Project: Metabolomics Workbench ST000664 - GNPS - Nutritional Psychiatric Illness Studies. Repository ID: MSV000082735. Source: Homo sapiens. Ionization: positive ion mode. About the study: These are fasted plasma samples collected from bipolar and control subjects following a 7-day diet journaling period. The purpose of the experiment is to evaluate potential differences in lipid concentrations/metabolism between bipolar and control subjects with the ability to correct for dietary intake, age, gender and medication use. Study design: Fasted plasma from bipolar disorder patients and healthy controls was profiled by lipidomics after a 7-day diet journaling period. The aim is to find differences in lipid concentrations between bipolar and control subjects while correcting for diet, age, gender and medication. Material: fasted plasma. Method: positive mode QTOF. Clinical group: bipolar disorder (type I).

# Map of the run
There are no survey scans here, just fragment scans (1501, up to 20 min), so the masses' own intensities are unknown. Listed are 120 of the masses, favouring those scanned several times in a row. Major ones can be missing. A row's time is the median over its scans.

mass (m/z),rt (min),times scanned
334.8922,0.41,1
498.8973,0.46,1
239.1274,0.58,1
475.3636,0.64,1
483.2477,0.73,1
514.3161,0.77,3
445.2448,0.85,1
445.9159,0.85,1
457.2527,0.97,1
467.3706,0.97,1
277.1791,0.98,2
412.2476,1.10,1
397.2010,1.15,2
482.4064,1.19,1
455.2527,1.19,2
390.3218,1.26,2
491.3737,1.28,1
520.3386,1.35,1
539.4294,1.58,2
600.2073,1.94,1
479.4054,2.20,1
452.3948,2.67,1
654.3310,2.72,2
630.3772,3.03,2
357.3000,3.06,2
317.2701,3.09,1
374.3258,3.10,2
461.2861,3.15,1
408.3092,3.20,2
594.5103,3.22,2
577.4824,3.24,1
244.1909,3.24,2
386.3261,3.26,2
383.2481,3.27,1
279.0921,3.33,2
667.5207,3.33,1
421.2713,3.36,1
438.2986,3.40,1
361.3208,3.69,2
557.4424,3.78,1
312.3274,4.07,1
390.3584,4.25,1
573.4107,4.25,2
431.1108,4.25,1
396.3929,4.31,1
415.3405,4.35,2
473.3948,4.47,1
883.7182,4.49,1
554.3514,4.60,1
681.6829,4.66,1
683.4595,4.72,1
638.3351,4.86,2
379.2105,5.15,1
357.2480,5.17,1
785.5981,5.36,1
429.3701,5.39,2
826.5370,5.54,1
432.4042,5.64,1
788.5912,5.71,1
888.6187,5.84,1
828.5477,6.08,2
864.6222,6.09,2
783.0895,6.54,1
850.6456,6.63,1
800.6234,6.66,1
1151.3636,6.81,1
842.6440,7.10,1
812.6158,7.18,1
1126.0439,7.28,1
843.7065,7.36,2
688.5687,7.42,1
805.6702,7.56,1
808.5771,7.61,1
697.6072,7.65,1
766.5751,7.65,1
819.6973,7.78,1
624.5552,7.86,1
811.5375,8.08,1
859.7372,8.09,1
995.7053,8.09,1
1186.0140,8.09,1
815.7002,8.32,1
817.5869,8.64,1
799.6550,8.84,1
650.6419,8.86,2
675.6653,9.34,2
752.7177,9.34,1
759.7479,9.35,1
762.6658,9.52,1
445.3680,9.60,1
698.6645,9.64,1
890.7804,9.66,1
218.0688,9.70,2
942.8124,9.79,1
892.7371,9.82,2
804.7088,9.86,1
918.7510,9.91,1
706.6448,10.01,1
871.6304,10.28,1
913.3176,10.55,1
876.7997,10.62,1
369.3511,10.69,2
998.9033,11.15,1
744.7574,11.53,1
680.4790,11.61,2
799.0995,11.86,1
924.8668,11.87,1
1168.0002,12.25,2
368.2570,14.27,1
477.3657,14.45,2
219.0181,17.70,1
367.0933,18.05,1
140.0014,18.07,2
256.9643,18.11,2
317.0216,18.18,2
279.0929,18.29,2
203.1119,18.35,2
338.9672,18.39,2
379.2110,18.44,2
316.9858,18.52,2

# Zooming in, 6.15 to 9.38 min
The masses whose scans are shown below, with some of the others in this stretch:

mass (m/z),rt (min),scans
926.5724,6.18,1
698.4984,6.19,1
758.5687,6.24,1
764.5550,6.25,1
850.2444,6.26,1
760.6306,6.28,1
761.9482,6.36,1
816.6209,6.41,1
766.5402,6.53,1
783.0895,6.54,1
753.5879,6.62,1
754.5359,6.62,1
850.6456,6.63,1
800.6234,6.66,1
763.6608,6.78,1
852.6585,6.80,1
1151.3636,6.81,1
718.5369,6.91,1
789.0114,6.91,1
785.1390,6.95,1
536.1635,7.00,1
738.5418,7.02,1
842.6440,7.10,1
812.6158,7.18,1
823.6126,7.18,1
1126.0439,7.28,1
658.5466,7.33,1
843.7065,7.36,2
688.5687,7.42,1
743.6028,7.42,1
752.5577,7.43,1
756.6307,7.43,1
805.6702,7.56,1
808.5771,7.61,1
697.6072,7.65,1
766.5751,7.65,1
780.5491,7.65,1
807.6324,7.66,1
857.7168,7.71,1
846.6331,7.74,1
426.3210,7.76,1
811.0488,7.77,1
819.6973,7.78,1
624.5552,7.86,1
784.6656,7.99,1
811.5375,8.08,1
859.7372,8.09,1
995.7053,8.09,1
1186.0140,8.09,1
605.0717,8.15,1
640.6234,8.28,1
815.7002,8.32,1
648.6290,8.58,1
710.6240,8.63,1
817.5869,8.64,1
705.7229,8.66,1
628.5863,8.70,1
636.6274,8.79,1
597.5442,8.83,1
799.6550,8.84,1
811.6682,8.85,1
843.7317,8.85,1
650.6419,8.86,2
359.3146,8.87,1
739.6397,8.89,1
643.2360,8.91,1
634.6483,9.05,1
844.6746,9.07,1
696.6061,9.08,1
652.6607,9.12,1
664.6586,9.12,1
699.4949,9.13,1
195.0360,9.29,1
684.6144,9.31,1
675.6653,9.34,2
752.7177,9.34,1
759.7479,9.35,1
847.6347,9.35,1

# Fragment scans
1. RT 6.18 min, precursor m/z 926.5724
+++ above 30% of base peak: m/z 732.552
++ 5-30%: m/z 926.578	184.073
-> Ion formula probably C47H86NNaO13P+. Another ion of the same compound would help confirm this.

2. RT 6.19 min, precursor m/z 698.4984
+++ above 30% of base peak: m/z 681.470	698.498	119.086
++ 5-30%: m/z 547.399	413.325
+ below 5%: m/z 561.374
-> Ion formula probably C42H68NO7+.
Candidates for C42H64O7 [M+NH4]+, with the chance of each: 0.14 CCCCCCCCCCCCCCCCCC(=O)OCC(O)C1OC(c2ccc(C)c(C)c2)OC2COC(c3ccc(C)c(C)c3)OC21; 0.86 other
Peaks: 119.086 C9H11+; 413.325 C24H45O5+; 547.399 C33H55O6+; 681.470 C42H65O7+ (loss of NH3); 698.498 C42H68NO7+ precursor

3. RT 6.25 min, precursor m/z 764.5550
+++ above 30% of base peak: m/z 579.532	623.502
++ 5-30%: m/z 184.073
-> Ion formula probably C44H79NO7P+. This scan alone may not settle the call.
Peaks: 184.073 C5H15NO4P+; 579.532 C37H71O4+

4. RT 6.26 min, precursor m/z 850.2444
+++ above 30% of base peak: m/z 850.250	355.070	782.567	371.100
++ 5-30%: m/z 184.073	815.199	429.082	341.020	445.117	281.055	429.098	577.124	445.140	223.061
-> Reads as siloxane background ion. This scan alone may not settle the call.

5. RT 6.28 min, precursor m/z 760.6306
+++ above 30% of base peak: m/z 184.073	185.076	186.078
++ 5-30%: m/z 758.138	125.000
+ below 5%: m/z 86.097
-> Ion formula probably C42H87N3O6P+. Another ion of the same compound would help confirm this.

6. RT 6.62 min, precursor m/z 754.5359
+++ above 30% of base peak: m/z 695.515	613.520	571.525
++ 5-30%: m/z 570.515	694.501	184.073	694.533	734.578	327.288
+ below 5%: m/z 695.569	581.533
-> Composition C42H77NO8P+; not identified further. Likely class: Glycerophospholipids.
Peaks: 184.073 C5H15NO4P+; 327.288 C20H39O3+; 613.520 C40H69O4+

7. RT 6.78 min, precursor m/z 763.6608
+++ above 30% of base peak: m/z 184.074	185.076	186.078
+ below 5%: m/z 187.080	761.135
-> Likely the lipid SM 38:0;O2 (C43H89N2O6P, [M+H]+). What was isolated is the M+2 isotope of that ion.

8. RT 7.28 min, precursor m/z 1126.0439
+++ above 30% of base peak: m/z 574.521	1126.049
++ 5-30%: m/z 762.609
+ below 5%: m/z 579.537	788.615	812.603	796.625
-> Ion formula probably C70H138N2NaO6+. Another ion of the same compound would help confirm this.

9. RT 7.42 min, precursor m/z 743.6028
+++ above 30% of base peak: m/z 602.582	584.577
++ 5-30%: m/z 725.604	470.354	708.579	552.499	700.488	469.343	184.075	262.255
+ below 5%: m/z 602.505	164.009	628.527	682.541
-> Composition C42H84N2O6P+; not identified further. Likely class: Organic phosphoric acids and derivatives. This scan alone may not settle the call.
Peaks: 184.075 C5H15NO4P+; 262.255 C18H32N+; 584.577 C40H74NO+

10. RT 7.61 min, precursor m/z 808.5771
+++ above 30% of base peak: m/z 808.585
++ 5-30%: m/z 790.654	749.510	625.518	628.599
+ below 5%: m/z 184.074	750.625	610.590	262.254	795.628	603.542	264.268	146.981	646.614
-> Ion formula probably C44H84NNaO8P+. Likely class: Glycerophospholipids.
Peaks: 262.254 C18H32N+; 749.510 C41H75NaO8P+ (loss of C3H9N); 808.585 C44H84NNaO8P+ precursor

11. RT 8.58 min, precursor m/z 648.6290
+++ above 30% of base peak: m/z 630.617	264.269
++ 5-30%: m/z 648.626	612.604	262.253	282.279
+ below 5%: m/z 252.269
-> Level 3: Cer 18:1;O2/24:1 | C42H81NO3 | [M+H]+. Double-bond positions are not determined.
Peaks: 262.253 C18H32N+; 264.269 C18H34N+; 282.279 C18H36NO+; 630.617 C42H80NO2+ (loss of H2O); 648.626 C42H82NO3+ precursor

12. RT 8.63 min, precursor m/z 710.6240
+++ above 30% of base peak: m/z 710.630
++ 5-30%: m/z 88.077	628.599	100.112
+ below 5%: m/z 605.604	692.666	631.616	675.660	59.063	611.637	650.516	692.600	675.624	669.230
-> Small ions: 100.112 C6H14N+, 88.077 C4H10NO+.

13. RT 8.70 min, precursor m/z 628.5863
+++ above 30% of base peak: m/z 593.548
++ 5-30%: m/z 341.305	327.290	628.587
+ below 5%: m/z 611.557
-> Likely formula C38H74O5 ([M+NH4]+, ion C38H78NO5+). Likely class: Glycerolipids.
Peaks: 327.290 C20H39O3+; 341.305 C21H41O3+; 593.548 C38H73O4+ (loss of H2O + NH3); 628.587 C38H78NO5+ precursor

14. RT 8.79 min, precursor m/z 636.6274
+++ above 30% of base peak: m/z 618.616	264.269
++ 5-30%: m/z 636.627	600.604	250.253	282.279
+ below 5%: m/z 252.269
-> ceramide; Cer 18:1;O2/23:0; C41H81NO3; [M+H]+. Double-bond positions are not determined.
Peaks: 250.253 C17H32N+; 252.269 C17H34N+; 264.269 C18H34N+; 282.279 C18H36NO+; 618.616 C41H80NO2+ (loss of H2O); 636.627 C41H82NO3+ precursor

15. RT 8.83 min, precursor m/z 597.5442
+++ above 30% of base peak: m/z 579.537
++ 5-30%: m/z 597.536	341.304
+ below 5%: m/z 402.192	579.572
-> Likely formula C37H72O5 ([M+H]+, ion C37H73O5+). Likely class: Glycerolipids.
Peaks: 341.304 C21H41O3+; 579.537 C37H71O4+ (loss of H2O)

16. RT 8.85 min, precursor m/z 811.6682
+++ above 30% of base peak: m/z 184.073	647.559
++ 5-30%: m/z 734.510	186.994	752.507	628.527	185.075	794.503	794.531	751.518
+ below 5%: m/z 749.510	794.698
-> SM 42:3;O2, C47H91N2O6P, [M+H]+; sphingomyelin by its class-specific fragments.
Peaks: 184.073 C5H15NO4P+

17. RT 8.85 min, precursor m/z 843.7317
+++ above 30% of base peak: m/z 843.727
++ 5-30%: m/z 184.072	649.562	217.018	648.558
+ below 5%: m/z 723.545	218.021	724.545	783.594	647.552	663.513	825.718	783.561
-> [M+H]+ of SM 44:1;O2, C49H99N2O6P (rule-based lipid annotation).
Peaks: 184.072 C5H15NO4P+; 649.562 C36H78N2O5P+; 843.727 C49H100N2O6P+ precursor

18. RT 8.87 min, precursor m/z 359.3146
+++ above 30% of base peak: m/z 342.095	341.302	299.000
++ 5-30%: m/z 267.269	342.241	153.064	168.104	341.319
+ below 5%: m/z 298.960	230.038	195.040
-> Composition C21H43O4+; not identified further. This scan alone may not settle the call.

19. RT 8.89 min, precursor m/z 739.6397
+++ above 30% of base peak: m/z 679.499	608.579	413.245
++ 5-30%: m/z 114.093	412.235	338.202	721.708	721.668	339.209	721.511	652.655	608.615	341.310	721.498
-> Small ions: 114.093 C6H12NO+.

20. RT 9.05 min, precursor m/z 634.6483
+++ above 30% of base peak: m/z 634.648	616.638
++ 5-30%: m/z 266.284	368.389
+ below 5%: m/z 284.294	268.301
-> Composition C42H84NO2+; not identified further.
Peaks: 266.284 C18H36N+; 268.301 C18H38N+; 284.294 C18H38NO+; 368.389 C24H50NO+; 616.638 C42H82NO+ (loss of H2O); 634.648 C42H84NO2+ precursor

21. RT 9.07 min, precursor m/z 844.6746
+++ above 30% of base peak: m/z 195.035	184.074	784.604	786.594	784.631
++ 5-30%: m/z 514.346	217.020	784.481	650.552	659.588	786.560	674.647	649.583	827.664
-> Level 3: PC 40:1 | C48H94NO8P | [M+H]+.
Peaks: 184.074 C5H15NO4P+; 514.346 C28H51O6P+•; 650.552 C36H77NO6P+; 659.588 C42H77NO4+•; 674.647 C44H84NO3+; 784.604 C45H85O8P+•

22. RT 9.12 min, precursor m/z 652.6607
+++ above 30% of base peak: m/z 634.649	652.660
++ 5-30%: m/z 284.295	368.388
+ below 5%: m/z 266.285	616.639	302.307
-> [M+H]+ of Cer 42:0;O2, C42H85NO3; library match, given at the level the spectrum supports. (ceramide).
Peaks: 266.285 C18H36N+; 284.295 C18H38NO+; 302.307 C18H40NO2+; 368.388 C24H50NO+; 616.639 C42H82NO+ (loss of 2 H2O); 634.649 C42H84NO2+ (loss of H2O); 652.660 C42H86NO3+ precursor

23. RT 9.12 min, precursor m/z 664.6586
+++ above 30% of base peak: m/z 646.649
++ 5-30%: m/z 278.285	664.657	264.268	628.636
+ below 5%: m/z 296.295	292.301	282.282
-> Likely formula C43H85NO3 ([M+H]+, ion C43H86NO3+). Likely class: Sphingolipids.
Peaks: 264.268 C18H34N+; 278.285 C19H36N+; 292.301 C20H38N+; 296.295 C19H38NO+; 628.636 C43H82NO+ (loss of 2 H2O); 646.649 C43H84NO2+ (loss of H2O); 664.657 C43H86NO3+ precursor

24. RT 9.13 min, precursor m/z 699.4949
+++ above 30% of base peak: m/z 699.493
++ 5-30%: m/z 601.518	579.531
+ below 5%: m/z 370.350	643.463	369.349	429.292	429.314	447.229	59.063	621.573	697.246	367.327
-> Likely formula C37H73O8P ([M+Na]+, ion C37H73NaO8P+). Likely class: Glycerophospholipids.
Peaks: 579.531 C35H72NaO4+; 601.518 C37H70NaO4+ (loss of H3PO4); 699.493 C37H73NaO8P+ precursor

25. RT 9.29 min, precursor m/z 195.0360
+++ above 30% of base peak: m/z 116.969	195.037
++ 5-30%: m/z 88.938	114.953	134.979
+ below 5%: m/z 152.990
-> Reads as inorganic or metal-containing ion.

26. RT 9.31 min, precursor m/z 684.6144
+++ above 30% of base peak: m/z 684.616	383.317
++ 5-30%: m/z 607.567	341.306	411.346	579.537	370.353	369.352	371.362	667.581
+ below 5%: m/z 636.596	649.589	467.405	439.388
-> Ion formula probably C41H82NO6+.
Peaks: 341.306 C21H41O3+; 369.352 C27H45+; 383.317 C23H43O4+; 411.346 C25H47O4+; 579.537 C37H71O4+; 607.567 C39H75O4+ (loss of C2H7NO2); 636.596 C40H78NO4+ (loss of CH4O2); 684.616 C41H82NO6+ precursor

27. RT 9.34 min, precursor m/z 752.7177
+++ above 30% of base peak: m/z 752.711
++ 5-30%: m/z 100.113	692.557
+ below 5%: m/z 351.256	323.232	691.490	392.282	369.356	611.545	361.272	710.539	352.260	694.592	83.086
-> Small ions: 100.113 C6H14N+, 83.086 C6H11+.

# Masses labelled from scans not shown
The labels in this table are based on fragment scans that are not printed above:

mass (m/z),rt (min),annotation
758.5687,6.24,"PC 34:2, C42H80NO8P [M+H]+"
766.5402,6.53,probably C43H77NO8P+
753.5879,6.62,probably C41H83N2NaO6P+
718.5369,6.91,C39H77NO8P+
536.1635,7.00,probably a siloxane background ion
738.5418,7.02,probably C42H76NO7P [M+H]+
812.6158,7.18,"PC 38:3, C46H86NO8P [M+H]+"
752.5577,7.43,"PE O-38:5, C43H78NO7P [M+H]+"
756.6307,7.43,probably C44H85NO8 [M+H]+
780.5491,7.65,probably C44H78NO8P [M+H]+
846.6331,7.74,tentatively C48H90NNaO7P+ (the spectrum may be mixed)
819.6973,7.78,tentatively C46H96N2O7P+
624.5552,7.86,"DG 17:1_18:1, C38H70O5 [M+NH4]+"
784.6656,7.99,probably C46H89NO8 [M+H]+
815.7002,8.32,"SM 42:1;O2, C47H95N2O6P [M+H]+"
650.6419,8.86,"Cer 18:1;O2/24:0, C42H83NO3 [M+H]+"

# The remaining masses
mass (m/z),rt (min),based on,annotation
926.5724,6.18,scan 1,tentatively C47H86NNaO13P+
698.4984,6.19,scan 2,tentatively C42H68NO7+
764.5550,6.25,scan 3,tentatively C44H79NO7P+
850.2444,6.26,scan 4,probably a siloxane background ion
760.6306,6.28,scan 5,tentatively C42H87N3O6P+
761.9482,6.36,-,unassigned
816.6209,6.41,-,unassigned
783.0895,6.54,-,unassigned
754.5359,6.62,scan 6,C42H77NO8P+
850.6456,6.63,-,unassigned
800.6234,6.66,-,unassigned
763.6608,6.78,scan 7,perhaps an isotope peak of C43H90N2O6P+
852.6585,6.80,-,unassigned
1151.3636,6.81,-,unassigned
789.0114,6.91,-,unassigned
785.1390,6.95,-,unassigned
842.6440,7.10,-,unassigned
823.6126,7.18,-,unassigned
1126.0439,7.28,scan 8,tentatively C70H138N2NaO6+
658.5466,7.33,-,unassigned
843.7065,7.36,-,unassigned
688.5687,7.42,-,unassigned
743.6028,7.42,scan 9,probably C42H84N2O6P+
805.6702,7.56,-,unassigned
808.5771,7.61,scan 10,tentatively C44H84NNaO8P+
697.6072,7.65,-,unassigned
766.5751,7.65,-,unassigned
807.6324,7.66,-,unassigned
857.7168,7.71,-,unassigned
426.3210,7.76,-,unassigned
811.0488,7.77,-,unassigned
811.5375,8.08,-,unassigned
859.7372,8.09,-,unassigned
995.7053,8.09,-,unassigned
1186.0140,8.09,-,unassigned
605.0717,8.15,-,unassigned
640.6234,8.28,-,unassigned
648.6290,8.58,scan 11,"Cer 18:1;O2/24:1, C42H81NO3 [M+H]+"
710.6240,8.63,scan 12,unassigned
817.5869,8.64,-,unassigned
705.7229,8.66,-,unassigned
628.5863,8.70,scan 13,probably C38H74O5 [M+NH4]+
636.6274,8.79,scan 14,"Cer 18:1;O2/23:0, C41H81NO3 [M+H]+"
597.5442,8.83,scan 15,probably C37H72O5 [M+H]+
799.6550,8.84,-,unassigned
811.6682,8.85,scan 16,"SM 42:3;O2, C47H91N2O6P [M+H]+"
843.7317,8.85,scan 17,"SM 44:1;O2, C49H99N2O6P [M+H]+"
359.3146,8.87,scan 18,probably C21H43O4+
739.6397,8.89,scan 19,unassigned
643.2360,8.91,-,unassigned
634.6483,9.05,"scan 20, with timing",probably [M+H-H2O]+ of the molecule that gives 652.6607 (putatively Cer 42:0;O2)
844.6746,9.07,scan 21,"PC 40:1, C48H94NO8P [M+H]+"
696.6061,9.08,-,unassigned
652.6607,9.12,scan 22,"putatively Cer 42:0;O2, C42H85NO3 [M+H]+"
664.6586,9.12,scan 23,probably C43H85NO3 [M+H]+
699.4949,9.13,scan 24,probably C37H73O8P [M+Na]+
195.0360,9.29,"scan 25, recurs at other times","probably an inorganic or metal-containing ion (perhaps background, or a peak's tail)"
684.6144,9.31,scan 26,tentatively C41H82NO6+
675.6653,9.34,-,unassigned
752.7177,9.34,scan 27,unassigned
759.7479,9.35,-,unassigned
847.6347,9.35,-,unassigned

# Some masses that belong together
- At 9.12 min, 2 masses probably come from one molecule, putatively Cer 42:0;O2 (C42H85NO3): 652.6607 [M+H]+ and 634.6483 [M+H-H2O]+.